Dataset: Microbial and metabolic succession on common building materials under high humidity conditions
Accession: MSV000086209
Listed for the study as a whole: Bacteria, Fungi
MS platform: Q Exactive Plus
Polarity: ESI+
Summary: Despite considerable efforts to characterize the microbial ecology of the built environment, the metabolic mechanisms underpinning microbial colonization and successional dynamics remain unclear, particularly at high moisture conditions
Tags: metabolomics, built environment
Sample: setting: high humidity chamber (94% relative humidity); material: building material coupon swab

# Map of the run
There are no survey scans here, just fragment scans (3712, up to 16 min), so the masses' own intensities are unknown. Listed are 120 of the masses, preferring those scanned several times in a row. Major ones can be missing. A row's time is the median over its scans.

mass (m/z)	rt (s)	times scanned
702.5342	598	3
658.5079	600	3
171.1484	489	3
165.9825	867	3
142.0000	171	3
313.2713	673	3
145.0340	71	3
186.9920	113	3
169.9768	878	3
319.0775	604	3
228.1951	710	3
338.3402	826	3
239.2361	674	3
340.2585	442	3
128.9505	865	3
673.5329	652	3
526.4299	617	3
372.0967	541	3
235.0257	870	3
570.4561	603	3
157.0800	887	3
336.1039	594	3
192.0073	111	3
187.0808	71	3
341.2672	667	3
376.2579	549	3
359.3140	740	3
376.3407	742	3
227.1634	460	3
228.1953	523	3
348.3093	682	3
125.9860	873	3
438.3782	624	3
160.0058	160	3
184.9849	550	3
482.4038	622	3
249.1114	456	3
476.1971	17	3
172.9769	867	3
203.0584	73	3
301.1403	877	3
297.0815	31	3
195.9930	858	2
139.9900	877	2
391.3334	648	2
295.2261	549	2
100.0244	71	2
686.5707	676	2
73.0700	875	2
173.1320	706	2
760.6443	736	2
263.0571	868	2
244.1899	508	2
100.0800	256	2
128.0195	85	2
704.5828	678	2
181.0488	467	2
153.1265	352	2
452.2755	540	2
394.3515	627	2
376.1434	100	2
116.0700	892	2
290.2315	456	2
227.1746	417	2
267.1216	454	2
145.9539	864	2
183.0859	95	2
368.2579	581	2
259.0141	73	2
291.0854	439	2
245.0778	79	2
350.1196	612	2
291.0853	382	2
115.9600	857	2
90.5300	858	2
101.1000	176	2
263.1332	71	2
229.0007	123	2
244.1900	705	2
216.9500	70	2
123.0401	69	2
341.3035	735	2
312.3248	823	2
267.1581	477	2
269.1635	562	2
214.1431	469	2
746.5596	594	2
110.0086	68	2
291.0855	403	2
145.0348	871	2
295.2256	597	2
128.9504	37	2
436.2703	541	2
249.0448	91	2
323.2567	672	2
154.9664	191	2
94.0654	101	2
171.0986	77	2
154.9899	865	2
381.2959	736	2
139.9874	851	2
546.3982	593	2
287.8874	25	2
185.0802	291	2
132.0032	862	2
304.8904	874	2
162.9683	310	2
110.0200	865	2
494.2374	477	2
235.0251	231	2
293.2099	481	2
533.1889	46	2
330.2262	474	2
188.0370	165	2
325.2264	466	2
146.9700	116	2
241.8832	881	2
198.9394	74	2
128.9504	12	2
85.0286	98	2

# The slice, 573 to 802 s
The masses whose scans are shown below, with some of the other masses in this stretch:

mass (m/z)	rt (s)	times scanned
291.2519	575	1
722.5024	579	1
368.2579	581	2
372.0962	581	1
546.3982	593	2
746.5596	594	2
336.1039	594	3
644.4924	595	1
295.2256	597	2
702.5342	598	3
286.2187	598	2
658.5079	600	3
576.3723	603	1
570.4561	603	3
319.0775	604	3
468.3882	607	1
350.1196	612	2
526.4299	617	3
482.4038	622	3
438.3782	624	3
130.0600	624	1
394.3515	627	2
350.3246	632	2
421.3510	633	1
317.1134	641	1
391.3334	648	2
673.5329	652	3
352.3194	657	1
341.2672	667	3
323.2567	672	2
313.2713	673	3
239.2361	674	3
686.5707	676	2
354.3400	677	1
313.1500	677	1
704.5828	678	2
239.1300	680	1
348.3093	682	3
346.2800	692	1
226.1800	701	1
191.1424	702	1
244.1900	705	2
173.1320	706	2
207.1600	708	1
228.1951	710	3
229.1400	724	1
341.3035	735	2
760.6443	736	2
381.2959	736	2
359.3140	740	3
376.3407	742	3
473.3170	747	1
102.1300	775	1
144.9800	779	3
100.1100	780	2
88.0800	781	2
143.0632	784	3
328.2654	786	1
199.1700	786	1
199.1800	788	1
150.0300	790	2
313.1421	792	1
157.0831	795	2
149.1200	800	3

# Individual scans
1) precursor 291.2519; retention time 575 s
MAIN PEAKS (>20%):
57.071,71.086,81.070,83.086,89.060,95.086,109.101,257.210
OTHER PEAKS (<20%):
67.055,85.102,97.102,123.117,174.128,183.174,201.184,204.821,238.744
Ion C16H35O4+, likely [M+H]+ of C16H34O4; structure open.
Structure candidates for C16H34O4 [M+H]+, most likely first:
24% 2-[2-(2-decoxyethoxy)ethoxy]ethanol, CCCCCCCCCCOCCOCCOCCO
8% Luperox 101, CC(C)(C)OOC(C)(C)CCC(C)(C)OOC(C)(C)C
68% none of these
Peaks:
57.071 C4H9+
67.055 C5H7+
71.086 C5H11+
81.070 C6H9+
83.086 C6H11+
85.102 C6H13+
95.086 C7H11+
97.102 C7H13+
109.101 C8H13+
123.117 C9H15+
201.184 C12H25O2+
257.210 C15H29O3+

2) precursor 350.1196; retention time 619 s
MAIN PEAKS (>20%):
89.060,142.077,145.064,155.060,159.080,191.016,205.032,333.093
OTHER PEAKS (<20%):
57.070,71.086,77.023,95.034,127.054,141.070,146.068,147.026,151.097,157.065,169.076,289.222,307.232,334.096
Ion C21H20NO2S+, likely [M+NH4]+ of C21H16O2S; structure open. Likely class: Naphthalenes.
Structure candidates for C21H16O2S [M+NH4]+, most likely first:
8% Cc1ccc(S(=O)(=O)c2cccc3ccccc23)c2ccccc12 (in silico)
6% Cc1ccc2cc(S(=O)(=O)c3ccc4ccccc4c3)ccc2c1 (in silico)
86% none of these
Peaks:
57.070 C4H9+
71.086 C5H11+
127.054 C10H7+
141.070 C11H9+
142.077 C11H10+•
145.064 C10H9O+
147.026 C9H7S+
159.080 C11H11O+
191.016 C10H7O2S+
205.032 C11H9O2S+
333.093 C21H17O2S+

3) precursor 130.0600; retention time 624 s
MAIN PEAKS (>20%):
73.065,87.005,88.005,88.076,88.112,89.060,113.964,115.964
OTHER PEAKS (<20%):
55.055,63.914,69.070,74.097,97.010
No confident formula. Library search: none.

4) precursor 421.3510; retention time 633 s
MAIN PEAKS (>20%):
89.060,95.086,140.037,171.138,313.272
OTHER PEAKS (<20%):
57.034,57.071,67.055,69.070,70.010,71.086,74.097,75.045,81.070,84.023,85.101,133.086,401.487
The ion is C23H49O6+. This ion alone may not settle the call. Some main peaks are unassigned, so the spectrum may be mixed.

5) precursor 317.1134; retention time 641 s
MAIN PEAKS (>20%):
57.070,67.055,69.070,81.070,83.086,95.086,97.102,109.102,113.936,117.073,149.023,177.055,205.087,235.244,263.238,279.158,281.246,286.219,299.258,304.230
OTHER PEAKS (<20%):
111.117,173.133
Ion formula probably C16H22KO4+. This spectrum alone may not be enough to confirm it.
Structure candidates for C16H22O4 [M+K]+, most likely first:
47% Dibutyl phthalate, CCCCOC(=O)c1ccccc1C(=O)OCCCC
53% none of these
Peaks:
57.070 C4H9+
67.055 C5H7+
69.070 C5H9+
81.070 C6H9+
83.086 C6H11+
95.086 C7H11+
97.102 C7H13+
109.102 C8H13+
111.117 C8H15+
149.023 C8H5O3+
173.133 C13H17+
177.055 C10H9O3+
205.087 C12H13O3+

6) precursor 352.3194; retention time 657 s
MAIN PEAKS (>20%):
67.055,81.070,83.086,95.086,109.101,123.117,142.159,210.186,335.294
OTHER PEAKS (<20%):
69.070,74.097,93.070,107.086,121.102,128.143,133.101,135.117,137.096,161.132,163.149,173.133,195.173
The ion is C22H42NO2+.
Peaks:
67.055 C5H7+
69.070 C5H9+
81.070 C6H9+
83.086 C6H11+
93.070 C7H9+
95.086 C7H11+
107.086 C8H11+
109.101 C8H13+
121.102 C9H13+
123.117 C9H15+
133.101 C10H13+
135.117 C10H15+
137.096 C9H13O+
161.132 C12H17+
163.149 C12H19+
173.133 C13H17+
195.173 C13H23O+
210.186 C13H24NO+
335.294 C22H39O2+

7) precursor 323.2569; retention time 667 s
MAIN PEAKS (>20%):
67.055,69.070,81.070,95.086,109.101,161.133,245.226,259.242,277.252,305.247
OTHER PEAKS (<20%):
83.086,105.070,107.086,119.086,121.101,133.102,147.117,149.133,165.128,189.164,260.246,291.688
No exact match. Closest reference: bempedoic acid, CC(C)(CCCCCC(O)CCCCCC(C)(C)C(=O)O)C(=O)O ([M+H-2H2O]+ 309.2424), shifted by +14.0157 (+CH2). 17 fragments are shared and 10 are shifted. That gives C20H35O3+. Suggests one more CH2 (methylated form or homolog). The link is tentative.
Peaks:
67.055 C5H7+
69.070 C5H9+
81.070 C6H9+
83.086 C6H11+
95.086 C7H11+
105.070 C8H9+
107.086 C8H11+
109.101 C8H13+
119.086 C9H11+
121.101 C9H13+
133.102 C10H13+
147.117 C11H15+
149.133 C11H17+
161.133 C12H17+
165.128 C11H17O+
189.164 C14H21+
245.226 C18H29+
259.242 C19H31+
277.252 C19H33O+
305.247 C20H33O2+

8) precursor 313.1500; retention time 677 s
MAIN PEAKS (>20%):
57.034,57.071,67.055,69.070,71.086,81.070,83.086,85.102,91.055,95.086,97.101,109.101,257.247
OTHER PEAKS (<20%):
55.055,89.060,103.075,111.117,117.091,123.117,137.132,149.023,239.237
Low-mass fragments fit 109.101 C8H13+, 97.101 C7H13+, 95.086 C7H11+, 91.055 C7H7+, 89.060 C4H9O2+, 85.102 C6H13+, 83.086 C6H11+, 81.070 C6H9+, 71.086 C5H11+, 69.070 C5H9+, 67.055 C5H7+, 57.071 C4H9+, 57.034 C3H5O+, 55.055 C4H7+. Commonly read as 91.055 (benzyl or tropylium), 89.060 (polyethylene glycol unit), though other structures fit. Formula candidates: C13H21N4O5+, score 0.25. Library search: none.

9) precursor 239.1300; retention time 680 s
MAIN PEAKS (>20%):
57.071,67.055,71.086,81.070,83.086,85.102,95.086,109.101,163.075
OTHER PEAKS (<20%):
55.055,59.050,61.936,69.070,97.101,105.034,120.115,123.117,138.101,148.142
Low-mass fragments fit 123.117 C9H15+, 109.101 C8H13+, 97.101 C7H13+, 95.086 C7H11+, 85.102 C6H13+, 83.086 C6H11+, 81.070 C6H9+, 71.086 C5H11+, 69.070 C5H9+, 67.055 C5H7+, 59.050 C3H7O+, 57.071 C4H9+, 55.055 C4H7+. Formula candidates: C13H20ClN2+, score 0.50; C10H23O4S+, score 0.20. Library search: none.

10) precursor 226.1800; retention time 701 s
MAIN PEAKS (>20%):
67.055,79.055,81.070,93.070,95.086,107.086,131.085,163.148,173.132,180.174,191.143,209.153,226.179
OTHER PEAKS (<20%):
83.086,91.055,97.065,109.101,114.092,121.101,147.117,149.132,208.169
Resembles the [M+H-H2O]+ spectrum of Brassylic acid (O=C(O)CCCCCCCCCCCC(=O)O, m/z 227.1642); the precursor differs by +HN -O. (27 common, 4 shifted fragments) That gives C13H24NO2+. The formula is firmer than the structure.
Peaks:
79.055 C6H7+
81.070 C6H9+
83.086 C6H11+
91.055 C7H7+
93.070 C7H9+
95.086 C7H11+
97.065 C6H9O+
107.086 C8H11+
109.101 C8H13+
114.092 C6H12NO+
121.101 C9H13+
131.085 C10H11+
147.117 C11H15+
149.132 C11H17+
163.148 C12H19+
173.132 C13H17+
180.174 C12H22N+
191.143 C13H19O+
208.169 C13H22NO+
209.153 C13H21O2+
226.179 C13H24NO2+ (precursor)

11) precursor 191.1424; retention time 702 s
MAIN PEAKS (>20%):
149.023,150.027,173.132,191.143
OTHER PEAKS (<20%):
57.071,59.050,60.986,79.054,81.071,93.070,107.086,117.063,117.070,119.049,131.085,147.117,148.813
The ion is C13H19O+.
Peaks:
57.071 C4H9+
59.050 C3H7O+
79.054 C6H7+
81.071 C6H9+
93.070 C7H9+
107.086 C8H11+
117.070 C9H9+
119.049 C8H7O+
131.085 C10H11+
147.117 C11H15+
173.132 C13H17+
191.143 C13H19O+ (precursor)

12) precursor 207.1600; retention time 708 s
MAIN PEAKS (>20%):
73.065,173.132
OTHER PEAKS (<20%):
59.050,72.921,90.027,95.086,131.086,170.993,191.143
Low-mass fragments fit 73.065 C4H9O+, 59.050 C3H7O+. No confident formula. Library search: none.

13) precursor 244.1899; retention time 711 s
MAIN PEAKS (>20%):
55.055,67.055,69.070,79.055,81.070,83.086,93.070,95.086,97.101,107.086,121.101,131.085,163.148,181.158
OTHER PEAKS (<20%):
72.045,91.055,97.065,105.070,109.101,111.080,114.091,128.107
Level 3: related to the [M+H]+ ion of Brassylic acid, O=C(O)CCCCCCCCCCCC(=O)O, with +HN -O (-0.9840 Da). (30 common, 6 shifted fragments) Formula C13H25NO3, [M+H]+. Probably O replaced by NH (such as acid to amide); the site is not known. Treat the relationship as a lead only.
Peaks:
55.055 C4H7+
67.055 C5H7+
69.070 C5H9+
79.055 C6H7+
81.070 C6H9+
83.086 C6H11+
91.055 C7H7+
93.070 C7H9+
95.086 C7H11+
97.065 C6H9O+
97.101 C7H13+
105.070 C8H9+
107.086 C8H11+
109.101 C8H13+
111.080 C7H11O+
114.091 C6H12NO+
121.101 C9H13+
128.107 C7H14NO+
131.085 C10H11+
163.148 C12H19+
181.158 C12H21O+

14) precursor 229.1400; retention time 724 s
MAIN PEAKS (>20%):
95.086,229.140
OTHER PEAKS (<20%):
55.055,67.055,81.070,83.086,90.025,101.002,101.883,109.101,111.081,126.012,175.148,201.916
No confident formula. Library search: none.

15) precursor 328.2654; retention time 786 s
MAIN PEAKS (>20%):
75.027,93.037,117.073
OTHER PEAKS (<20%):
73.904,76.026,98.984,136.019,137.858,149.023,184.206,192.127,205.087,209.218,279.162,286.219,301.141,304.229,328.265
Formula candidates: C19H38NOS+, score 0.21. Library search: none.

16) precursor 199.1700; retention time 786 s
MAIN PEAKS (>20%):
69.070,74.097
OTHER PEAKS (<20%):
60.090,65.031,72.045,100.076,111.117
Ion formula probably C12H23O2+. This scan alone may not settle the call. Some main peaks are unassigned, so the spectrum may be mixed.

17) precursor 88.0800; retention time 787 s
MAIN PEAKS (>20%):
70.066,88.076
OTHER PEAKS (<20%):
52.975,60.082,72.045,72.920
No confident formula. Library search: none.

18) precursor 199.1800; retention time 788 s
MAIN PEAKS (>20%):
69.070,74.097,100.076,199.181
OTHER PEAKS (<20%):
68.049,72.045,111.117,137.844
Ion formula probably C11H23N2O+.
Structure candidates for C11H22N2O [M+H]+, most likely first:
14% N-(2,2,6,6-tetramethylpiperidin-4-yl)acetamide, CC(=O)NC1CC(C)(C)NC(C)(C)C1
5% 3-cyclohexyl-1,1-diethylurea, CCN(CC)C(=O)NC1CCCCC1
81% none of these
Peaks:
68.049 C4H6N+
69.070 C5H9+
72.045 C3H6NO+
74.097 C4H12N+
100.076 C5H10NO+
111.117 C8H15+
199.181 C11H23N2O+ (precursor)

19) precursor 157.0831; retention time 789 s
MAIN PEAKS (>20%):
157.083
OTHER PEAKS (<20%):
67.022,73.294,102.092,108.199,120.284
The ion is C6H14NaO3+. This ion alone may not settle the call.

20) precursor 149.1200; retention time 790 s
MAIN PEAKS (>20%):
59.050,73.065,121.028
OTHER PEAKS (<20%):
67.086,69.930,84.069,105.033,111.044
No confident formula. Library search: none.

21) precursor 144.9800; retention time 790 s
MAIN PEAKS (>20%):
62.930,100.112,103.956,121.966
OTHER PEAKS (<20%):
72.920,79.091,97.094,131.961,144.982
Likely inorganic or metal-containing ion.

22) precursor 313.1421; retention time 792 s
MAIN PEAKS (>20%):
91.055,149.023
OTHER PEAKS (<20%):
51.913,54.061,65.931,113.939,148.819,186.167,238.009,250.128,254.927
[M+H]+ of C19H20O4; a weak lead is Benzyl butyl phthalate, CCCCOC(=O)c1ccccc1C(=O)OCc1ccccc1 or something close to it. Likely class: Benzene and substituted derivatives.
Peaks:
91.055 C7H7+
149.023 C8H5O3+

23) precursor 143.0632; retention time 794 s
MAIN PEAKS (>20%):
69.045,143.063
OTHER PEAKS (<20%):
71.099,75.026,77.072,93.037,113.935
Ion C6H11N2S+, likely [M+H]+ of C6H10N2S; structure open. Likely class: Azoles.
Structure candidates for C6H10N2S [M+H]+, most likely first:
48% 3-imidazol-1-ylpropane-1-thiol, SCCCn1ccnc1
3% 1-imidazol-1-ylpropane-2-thiol, CC(S)Cn1ccnc1
49% none of these
Peaks:
69.045 C3H5N2+
75.026 C3H7S+
143.063 C6H11N2S+ (precursor)

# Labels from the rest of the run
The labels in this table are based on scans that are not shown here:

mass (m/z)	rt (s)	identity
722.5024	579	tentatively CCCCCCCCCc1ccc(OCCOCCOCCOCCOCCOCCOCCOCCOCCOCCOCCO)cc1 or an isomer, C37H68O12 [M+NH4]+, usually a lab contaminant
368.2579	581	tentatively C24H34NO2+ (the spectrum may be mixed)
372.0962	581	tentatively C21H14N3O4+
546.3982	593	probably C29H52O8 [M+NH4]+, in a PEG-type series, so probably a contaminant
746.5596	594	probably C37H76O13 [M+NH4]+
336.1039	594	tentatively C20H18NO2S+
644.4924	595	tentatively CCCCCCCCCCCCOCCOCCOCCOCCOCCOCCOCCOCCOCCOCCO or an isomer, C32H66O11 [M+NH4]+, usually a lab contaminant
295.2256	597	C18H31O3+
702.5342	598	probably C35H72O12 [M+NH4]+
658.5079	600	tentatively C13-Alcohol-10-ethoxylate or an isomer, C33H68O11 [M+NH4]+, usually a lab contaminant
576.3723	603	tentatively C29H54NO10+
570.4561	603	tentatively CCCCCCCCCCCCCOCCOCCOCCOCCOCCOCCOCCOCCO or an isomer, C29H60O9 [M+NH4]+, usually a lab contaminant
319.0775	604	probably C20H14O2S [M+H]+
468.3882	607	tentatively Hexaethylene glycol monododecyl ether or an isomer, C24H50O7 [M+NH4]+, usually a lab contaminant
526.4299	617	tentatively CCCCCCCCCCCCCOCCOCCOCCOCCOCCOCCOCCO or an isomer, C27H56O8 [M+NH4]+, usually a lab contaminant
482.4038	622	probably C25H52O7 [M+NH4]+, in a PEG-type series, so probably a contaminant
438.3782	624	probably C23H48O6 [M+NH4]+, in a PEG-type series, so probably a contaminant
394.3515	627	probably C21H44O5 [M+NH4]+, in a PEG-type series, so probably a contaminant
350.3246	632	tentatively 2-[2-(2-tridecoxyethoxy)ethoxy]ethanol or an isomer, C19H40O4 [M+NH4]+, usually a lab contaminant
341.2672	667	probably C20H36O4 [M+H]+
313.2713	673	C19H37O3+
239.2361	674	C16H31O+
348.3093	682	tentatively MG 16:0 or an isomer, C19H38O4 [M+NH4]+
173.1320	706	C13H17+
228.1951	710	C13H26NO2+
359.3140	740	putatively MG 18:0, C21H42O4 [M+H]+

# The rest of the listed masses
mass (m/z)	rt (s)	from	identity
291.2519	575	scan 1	probably C16H34O4 [M+H]+
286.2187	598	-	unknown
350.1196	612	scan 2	probably C21H16O2S [M+NH4]+
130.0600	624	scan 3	unknown
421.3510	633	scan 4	probably C23H49O6+ (the spectrum may be mixed)
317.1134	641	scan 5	tentatively C16H22KO4+
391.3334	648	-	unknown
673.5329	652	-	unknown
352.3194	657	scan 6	C22H42NO2+
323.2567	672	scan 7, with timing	probably [M+H-H2O]+ of the molecule that gives 341.2672 (C20H36O4)
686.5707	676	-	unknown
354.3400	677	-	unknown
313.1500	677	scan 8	unknown
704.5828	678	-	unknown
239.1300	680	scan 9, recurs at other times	unknown (perhaps background, or a peak's tail)
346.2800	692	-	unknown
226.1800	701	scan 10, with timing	probably [M+H-H2O]+ of the molecule that gives 244.1900 (C13H25NO3)
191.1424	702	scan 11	C13H19O+
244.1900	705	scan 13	probably C13H25NO3 [M+H]+
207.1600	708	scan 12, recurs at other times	unknown (perhaps background, or a peak's tail)
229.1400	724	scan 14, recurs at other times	unknown (perhaps background, or a peak's tail)
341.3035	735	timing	probably [M+H-H2O]+ of the molecule that gives 359.3140 (putatively MG 18:0)
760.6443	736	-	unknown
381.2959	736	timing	probably [M+Na]+ of the molecule that gives 359.3140 (putatively MG 18:0)
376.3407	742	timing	probably [M+NH4]+ of the molecule that gives 359.3140 (putatively MG 18:0)
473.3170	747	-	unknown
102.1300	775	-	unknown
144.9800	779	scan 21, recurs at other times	probably an inorganic or metal-containing ion (perhaps background, or a peak's tail)
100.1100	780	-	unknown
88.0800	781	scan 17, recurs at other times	unknown (perhaps background, or a peak's tail)
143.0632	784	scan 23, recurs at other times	probably C6H10N2S [M+H]+ (perhaps background, or a peak's tail)
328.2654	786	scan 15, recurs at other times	unknown (perhaps background, or a peak's tail)
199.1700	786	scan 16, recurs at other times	tentatively C12H23O2+ (the spectrum may be mixed) (perhaps background, or a peak's tail)
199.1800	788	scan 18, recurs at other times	tentatively C11H23N2O+ (perhaps background, or a peak's tail)
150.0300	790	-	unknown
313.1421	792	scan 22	tentatively Benzyl butyl phthalate or an isomer, C19H20O4 [M+H]+, usually a lab contaminant
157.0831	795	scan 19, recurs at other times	probably C6H14NaO3+ (perhaps background, or a peak's tail)
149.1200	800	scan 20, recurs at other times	unknown (perhaps background, or a peak's tail)

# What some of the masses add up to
- At 667 s, 2 masses probably come from one molecule, C20H36O4: 341.2672 [M+H]+ and 323.2567 [M+H-H2O]+.
- At 705 s, 2 masses probably come from one molecule, C13H25NO3: 244.1900 [M+H]+ and 226.1800 [M+H-H2O]+.
- At 740 s, 4 masses probably come from one molecule, putatively MG 18:0 (C21H42O4): 359.3140 [M+H]+, 381.2959 [M+Na]+, 376.3407 [M+NH4]+ and 341.3035 [M+H-H2O]+.